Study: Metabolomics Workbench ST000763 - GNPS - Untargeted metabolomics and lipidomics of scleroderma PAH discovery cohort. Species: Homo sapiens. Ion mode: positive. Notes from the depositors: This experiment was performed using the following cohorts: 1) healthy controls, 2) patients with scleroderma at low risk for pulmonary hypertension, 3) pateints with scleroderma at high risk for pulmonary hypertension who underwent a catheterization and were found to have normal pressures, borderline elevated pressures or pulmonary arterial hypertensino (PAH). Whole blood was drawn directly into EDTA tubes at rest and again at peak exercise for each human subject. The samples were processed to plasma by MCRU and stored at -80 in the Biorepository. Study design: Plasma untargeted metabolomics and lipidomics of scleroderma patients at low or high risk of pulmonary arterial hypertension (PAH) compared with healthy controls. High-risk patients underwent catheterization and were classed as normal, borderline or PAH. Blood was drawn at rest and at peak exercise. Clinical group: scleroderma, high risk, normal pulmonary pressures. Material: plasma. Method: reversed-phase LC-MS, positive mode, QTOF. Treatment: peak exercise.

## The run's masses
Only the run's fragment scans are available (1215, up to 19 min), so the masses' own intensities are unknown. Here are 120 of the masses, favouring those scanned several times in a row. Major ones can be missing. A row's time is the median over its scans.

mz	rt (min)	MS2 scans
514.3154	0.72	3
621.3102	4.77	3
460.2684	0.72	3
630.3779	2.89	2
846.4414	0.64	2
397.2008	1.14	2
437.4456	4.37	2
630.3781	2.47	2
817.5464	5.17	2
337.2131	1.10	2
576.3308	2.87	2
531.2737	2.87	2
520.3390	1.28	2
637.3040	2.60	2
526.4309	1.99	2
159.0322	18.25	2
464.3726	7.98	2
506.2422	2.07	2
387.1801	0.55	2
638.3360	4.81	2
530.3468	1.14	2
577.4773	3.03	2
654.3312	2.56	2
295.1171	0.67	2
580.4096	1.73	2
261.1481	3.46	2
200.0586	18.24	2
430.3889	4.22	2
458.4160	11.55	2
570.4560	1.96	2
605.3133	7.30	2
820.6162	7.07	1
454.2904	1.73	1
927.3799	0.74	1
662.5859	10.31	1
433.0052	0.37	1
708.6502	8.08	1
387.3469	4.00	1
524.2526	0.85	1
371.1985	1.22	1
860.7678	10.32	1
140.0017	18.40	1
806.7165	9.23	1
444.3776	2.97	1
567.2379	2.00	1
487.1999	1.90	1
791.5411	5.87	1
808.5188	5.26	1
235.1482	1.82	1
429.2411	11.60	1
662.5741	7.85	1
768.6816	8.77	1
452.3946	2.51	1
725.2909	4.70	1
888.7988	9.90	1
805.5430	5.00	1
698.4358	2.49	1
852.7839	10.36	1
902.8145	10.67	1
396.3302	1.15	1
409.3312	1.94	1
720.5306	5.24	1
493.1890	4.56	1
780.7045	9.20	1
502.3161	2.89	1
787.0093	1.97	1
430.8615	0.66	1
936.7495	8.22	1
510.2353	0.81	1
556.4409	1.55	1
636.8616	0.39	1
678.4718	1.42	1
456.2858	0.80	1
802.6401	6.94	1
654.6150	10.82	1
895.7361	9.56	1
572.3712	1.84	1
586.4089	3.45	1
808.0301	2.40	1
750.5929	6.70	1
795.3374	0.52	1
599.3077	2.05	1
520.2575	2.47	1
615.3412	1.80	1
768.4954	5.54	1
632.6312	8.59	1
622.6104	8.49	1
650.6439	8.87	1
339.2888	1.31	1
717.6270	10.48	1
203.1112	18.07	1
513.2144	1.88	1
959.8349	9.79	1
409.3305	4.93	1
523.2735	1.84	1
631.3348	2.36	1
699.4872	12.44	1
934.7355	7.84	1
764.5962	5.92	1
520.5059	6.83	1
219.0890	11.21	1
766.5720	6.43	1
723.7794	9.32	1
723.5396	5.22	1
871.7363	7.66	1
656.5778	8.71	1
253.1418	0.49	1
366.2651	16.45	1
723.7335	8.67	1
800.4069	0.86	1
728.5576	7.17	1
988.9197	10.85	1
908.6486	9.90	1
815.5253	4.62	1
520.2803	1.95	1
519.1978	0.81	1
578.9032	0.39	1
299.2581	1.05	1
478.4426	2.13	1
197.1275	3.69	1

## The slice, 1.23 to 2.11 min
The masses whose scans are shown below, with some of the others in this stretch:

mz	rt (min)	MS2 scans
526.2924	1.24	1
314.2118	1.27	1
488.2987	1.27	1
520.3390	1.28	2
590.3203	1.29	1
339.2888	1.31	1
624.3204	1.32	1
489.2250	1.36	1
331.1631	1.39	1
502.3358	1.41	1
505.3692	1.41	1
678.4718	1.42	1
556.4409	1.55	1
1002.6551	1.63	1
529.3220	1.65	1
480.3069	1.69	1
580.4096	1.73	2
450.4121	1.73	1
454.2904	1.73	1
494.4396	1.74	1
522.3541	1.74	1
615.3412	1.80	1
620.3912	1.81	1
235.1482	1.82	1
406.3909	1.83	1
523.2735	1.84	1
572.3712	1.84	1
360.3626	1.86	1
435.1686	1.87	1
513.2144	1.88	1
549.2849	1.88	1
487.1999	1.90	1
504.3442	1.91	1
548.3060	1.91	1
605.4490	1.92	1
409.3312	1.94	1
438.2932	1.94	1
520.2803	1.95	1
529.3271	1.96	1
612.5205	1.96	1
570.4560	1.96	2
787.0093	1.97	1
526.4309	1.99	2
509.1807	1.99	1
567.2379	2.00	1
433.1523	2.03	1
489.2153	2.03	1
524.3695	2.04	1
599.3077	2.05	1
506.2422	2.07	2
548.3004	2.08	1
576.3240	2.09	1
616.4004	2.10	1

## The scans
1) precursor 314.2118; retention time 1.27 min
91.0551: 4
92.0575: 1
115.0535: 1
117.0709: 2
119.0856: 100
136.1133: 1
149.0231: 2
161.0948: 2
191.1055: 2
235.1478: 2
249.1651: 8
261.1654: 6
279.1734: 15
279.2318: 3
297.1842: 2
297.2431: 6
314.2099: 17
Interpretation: Likely formula C20H24O2 ([M+NH4]+, ion C20H28NO2+). Confidence 0.79.
Assigned peaks: m/z 91.0551 C7H7+; m/z 119.0856 C9H11+ loss of C11H17NO2; m/z 249.1651 C19H21+; m/z 261.1654 C20H21+ loss of 2 H2O + NH3; m/z 279.1734 C20H23O+ loss of H2O + NH3; m/z 314.2099 precursor

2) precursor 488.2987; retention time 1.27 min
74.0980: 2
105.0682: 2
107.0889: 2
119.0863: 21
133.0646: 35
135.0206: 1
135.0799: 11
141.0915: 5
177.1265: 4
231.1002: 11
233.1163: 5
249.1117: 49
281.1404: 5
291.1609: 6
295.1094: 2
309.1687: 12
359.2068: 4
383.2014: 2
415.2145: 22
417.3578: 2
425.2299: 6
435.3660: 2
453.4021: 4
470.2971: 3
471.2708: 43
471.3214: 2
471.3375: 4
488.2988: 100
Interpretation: Ion formula probably C28H42NO6+. Confidence 0.89.
Assigned peaks: m/z 119.0863 C9H11+; m/z 133.0646 C9H9O+; m/z 135.0799 C9H11O+; m/z 141.0915 C8H13O2+; m/z 249.1117 C14H17O4+; m/z 281.1404 C15H21O5+; m/z 291.1609 C17H23O4+ loss of C11H19NO2; m/z 309.1687 C17H25O5+ loss of C11H17NO; m/z 415.2145 C24H31O6+ loss of C4H11N; m/z 488.2988 precursor

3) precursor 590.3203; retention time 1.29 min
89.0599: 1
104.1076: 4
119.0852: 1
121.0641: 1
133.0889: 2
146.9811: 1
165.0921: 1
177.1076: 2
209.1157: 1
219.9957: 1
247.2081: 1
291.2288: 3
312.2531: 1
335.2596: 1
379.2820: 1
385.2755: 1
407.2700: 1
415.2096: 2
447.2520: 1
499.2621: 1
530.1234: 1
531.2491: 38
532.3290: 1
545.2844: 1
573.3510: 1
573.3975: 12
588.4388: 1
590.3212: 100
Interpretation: Tentatively the lipid LPC 22:6 (C30H50NO7P, [M+Na]+). Confidence 0.61.
Assigned peaks: m/z 104.1076 C5H14NO+; m/z 291.2288 C17H32NaO2+; m/z 531.2491 C27H41NaO7P+ loss of C3H9N; m/z 590.3212 precursor

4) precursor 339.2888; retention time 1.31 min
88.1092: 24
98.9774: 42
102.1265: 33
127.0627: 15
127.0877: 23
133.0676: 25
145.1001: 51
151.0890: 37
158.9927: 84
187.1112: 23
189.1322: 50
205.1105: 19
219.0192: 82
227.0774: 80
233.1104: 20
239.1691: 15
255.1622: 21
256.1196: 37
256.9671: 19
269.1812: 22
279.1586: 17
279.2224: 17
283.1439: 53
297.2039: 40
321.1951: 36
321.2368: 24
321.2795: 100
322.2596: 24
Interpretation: Neutral losses: H2O to 321.2795.

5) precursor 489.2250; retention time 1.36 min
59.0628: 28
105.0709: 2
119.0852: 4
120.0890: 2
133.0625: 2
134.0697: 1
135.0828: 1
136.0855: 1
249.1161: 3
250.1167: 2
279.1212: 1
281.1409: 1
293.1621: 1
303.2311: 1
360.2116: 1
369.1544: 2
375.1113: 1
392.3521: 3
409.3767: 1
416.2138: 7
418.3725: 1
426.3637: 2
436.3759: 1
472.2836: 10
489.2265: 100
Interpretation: Fragments with one fitting formula: 119.0852 C9H11+, 105.0709 C8H9+.

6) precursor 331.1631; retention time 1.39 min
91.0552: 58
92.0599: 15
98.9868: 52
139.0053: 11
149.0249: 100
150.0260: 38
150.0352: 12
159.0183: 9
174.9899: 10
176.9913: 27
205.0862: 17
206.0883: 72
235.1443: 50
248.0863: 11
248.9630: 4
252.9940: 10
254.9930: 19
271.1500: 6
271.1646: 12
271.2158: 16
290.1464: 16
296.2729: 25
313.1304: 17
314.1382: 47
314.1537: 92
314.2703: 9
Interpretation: Neutral losses: NH3 to 314.1382. Fragments with one fitting formula: 91.0552 C7H7+.

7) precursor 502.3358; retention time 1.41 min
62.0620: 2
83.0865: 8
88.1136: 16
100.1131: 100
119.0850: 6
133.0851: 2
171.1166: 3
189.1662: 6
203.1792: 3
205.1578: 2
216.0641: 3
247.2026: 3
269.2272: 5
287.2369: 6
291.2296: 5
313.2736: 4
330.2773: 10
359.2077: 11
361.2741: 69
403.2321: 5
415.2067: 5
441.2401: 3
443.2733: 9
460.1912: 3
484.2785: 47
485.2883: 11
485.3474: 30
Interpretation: Fragments with one fitting formula: 119.0850 C9H11+, 100.1131 C6H14N+, 83.0865 C6H11+.

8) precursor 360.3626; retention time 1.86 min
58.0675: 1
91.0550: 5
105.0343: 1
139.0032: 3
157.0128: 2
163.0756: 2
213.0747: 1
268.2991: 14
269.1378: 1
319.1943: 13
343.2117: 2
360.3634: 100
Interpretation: [M]+ of C25H46N: Cetalkonium, CCCCCCCCCCCCCCCC[N+](C)(C)Cc1ccccc1, or an isomer much like it.

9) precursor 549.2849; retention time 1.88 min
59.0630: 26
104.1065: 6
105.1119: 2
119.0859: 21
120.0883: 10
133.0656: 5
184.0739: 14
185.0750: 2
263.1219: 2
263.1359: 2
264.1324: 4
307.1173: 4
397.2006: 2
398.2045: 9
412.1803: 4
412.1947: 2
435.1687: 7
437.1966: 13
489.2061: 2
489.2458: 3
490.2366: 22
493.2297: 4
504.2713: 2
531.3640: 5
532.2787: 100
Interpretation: Fragments with one fitting formula: 119.0859 C9H11+, 104.1065 C5H14NO+.

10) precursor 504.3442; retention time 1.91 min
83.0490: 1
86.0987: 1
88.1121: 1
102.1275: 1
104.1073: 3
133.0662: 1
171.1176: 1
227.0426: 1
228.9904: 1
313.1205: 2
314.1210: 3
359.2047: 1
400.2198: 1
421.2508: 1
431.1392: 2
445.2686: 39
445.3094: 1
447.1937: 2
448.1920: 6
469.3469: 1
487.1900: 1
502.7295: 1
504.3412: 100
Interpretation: Ion formula probably C24H52NNaO6P+. Confidence 0.62. Likely class: Glycerophospholipids.
Assigned peaks: m/z 104.1073 C5H14NO+; m/z 445.2686 C21H43NaO6P+ loss of C3H9N; m/z 504.3412 precursor

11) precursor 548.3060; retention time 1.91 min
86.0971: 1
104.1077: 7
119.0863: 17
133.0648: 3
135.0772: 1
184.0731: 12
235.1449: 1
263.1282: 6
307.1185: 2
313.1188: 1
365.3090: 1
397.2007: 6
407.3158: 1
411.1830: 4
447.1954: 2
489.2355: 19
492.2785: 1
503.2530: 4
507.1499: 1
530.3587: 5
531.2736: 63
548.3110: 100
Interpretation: Neutral losses: C3H9N to 489.2355. Fragments with one fitting formula: 119.0863 C9H11+, 104.1077 C5H14NO+.

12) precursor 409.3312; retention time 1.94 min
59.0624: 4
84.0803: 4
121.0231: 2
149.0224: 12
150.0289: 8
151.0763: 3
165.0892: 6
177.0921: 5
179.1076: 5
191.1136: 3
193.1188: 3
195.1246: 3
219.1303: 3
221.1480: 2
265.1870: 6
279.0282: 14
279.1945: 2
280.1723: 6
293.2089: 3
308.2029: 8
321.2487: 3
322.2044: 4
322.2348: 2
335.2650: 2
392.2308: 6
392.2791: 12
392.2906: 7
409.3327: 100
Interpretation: Fragments with one fitting formula: 151.0763 C9H11O2+, 84.0803 C5H10N+.

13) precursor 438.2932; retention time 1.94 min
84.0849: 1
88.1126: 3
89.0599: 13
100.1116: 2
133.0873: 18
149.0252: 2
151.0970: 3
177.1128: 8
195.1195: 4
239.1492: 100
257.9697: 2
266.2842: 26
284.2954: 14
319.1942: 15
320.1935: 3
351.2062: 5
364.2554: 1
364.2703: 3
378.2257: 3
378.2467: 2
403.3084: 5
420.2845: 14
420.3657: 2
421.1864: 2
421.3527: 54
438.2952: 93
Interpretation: Neutral losses: H2O to 420.2845. Fragments with one fitting formula: 89.0599 C4H9O2+.

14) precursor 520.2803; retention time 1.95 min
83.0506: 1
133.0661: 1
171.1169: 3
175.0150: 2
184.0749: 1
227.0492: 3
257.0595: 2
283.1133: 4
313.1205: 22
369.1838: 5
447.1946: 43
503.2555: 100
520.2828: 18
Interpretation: Ranked ion formulas (unconfirmed): C30H38N3O5+, score 0.90. Under C30H38N3O5+: fragments: 503.2555 C30H35N2O5+, 447.1946 C26H27N2O5+, 313.1205 C17H17N2O4+, 283.1133 C21H15O+. Neutral losses: NH3 to 503.2555.

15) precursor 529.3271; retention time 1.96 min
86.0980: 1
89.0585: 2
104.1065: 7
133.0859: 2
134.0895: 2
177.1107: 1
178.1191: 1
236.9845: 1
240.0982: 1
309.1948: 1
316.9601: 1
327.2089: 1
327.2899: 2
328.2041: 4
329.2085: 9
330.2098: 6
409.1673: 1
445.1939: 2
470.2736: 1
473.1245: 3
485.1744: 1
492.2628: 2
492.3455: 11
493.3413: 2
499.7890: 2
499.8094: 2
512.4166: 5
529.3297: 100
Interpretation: Ion formula probably C26H51NaO7P+. Another ion of the same compound would help confirm this.

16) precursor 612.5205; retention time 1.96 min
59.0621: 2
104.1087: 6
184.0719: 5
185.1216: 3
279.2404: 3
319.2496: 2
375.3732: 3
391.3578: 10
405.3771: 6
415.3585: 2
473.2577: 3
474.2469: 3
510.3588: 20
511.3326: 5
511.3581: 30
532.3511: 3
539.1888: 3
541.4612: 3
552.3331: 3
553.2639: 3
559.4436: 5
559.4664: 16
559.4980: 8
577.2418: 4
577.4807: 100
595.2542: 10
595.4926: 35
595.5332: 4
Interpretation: Likely formula C36H66O6 ([M+NH4]+, ion C36H70NO6+). A better scan would help confirm this. Confidence 0.77.
Assigned peaks: m/z 391.3578 C26H47O2+; m/z 577.4807 C36H65O5+ loss of H2O + NH3; m/z 595.4926 C36H67O6+ loss of NH3

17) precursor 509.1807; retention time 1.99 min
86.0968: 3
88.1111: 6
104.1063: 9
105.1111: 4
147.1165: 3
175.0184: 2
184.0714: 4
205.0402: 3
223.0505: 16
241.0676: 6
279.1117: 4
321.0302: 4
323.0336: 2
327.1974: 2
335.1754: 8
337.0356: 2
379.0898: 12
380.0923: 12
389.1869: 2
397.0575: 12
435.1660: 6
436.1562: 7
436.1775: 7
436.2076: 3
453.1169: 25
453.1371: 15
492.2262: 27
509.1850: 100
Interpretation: Fragments with one fitting formula: 147.1165 C11H15+, 104.1063 C5H14NO+, 86.0968 C5H12N+.

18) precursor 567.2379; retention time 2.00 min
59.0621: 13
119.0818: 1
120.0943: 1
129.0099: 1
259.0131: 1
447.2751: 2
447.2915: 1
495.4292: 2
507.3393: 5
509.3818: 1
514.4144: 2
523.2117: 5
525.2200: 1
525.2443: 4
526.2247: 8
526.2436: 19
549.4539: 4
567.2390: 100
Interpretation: Ion formula probably C26H40NaO12+. A better scan would help confirm this.

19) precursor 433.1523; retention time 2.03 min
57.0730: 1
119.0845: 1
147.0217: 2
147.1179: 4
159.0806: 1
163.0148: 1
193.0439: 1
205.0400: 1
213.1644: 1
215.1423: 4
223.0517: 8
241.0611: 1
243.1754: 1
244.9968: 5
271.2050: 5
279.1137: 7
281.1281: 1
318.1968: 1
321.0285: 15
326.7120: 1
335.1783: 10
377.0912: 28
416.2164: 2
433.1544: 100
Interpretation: Ranked ion formulas (unconfirmed): C24H27NaO4P+, score 0.11. Neutral losses: C4H8 to 377.0912, H3PO4 to 335.1783. Fragments with one fitting formula: 147.1179 C11H15+.

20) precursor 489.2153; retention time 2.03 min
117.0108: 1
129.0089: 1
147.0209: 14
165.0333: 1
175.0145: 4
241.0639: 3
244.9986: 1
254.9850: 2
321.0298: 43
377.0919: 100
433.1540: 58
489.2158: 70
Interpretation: Ion formula probably C23H39O7P2+. Another ion of the same compound would help confirm this. Confidence 0.79.
Assigned peaks: m/z 147.0209 C5H8O3P+; m/z 321.0298 C11H15O7P2+ loss of C12H24; m/z 377.0919 C15H23O7P2+ loss of C8H16; m/z 433.1540 C19H31O7P2+ loss of C4H8; m/z 489.2158 precursor

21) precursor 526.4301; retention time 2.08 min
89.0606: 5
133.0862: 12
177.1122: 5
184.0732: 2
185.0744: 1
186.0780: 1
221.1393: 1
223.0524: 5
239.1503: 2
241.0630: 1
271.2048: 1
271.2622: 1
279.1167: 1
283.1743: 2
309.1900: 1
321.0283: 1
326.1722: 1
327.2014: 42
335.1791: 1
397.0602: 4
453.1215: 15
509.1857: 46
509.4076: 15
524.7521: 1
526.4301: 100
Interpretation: Likely formula C27H56O8 ([M+NH4]+, ion C27H60NO8+). Confidence 0.94. Likely class: Organooxygen compounds.
Candidates for C27H56O8 [M+NH4]+, with the chance of each: CCCCCCCCCCCCCOCCOCCOCCOCCOCCOCCOCCO 0.12; CC(C)CCCCCCCCCCOCCOCCOCCOCCOCCOCCOCCO 0.07; CCCCCCCCCCCC(C)OCCOCCOCCOCCOCCOCCOCCO (in silico) 0.06; other 0.75
Assigned peaks: m/z 283.1743 C12H27O7+; m/z 327.2014 C14H31O8+ loss of C13H29N; m/z 509.4076 C27H57O8+ loss of NH3; m/z 526.4301 precursor

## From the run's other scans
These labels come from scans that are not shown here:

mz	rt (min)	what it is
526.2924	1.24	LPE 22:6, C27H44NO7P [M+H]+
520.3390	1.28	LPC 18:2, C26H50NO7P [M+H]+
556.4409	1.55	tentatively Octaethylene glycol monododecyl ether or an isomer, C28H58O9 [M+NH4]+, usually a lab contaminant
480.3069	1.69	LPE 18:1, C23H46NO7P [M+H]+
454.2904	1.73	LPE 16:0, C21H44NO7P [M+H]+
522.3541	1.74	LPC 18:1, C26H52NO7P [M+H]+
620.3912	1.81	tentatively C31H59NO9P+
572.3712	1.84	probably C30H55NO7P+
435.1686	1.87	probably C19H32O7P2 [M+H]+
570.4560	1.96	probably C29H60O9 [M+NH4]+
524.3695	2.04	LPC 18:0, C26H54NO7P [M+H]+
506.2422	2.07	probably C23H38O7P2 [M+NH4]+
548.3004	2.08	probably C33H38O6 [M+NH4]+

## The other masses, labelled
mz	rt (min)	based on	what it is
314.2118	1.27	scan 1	probably C20H24O2 [M+NH4]+
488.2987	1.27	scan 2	tentatively C28H42NO6+
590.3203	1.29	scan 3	tentatively LPC 22:6, C30H50NO7P [M+Na]+
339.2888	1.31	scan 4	unlabelled
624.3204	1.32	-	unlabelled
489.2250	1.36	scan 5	unlabelled
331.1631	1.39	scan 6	unlabelled
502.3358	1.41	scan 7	unlabelled
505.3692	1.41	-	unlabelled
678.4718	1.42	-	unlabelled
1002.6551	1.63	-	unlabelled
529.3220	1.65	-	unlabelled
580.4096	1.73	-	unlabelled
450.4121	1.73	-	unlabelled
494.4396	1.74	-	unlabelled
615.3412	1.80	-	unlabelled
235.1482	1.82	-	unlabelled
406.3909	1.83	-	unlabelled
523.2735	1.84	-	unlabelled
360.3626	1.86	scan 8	likely Cetalkonium or an isomer, C25H46N [M]+, usually a lab contaminant
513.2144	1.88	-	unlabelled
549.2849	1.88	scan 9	unlabelled
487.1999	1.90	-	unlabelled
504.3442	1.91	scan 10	tentatively C24H52NNaO6P+
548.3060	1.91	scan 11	unlabelled
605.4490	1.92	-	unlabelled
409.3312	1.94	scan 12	unlabelled
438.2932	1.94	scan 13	unlabelled
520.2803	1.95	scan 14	unlabelled
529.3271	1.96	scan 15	tentatively C26H51NaO7P+
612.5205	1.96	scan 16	probably C36H66O6 [M+NH4]+
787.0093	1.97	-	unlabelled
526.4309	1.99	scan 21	probably C27H56O8 [M+NH4]+
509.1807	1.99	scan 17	unlabelled
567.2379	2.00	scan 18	tentatively C26H40NaO12+
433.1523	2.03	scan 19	unlabelled
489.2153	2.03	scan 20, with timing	probably [M+H]+ of the molecule that gives 506.2422 (C23H38O7P2)
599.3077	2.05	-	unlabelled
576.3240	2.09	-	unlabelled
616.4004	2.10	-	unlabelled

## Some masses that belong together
- At 2.07 min, 2 masses probably come from one molecule, C23H38O7P2: 506.2422 [M+NH4]+ and 489.2153 [M+H]+.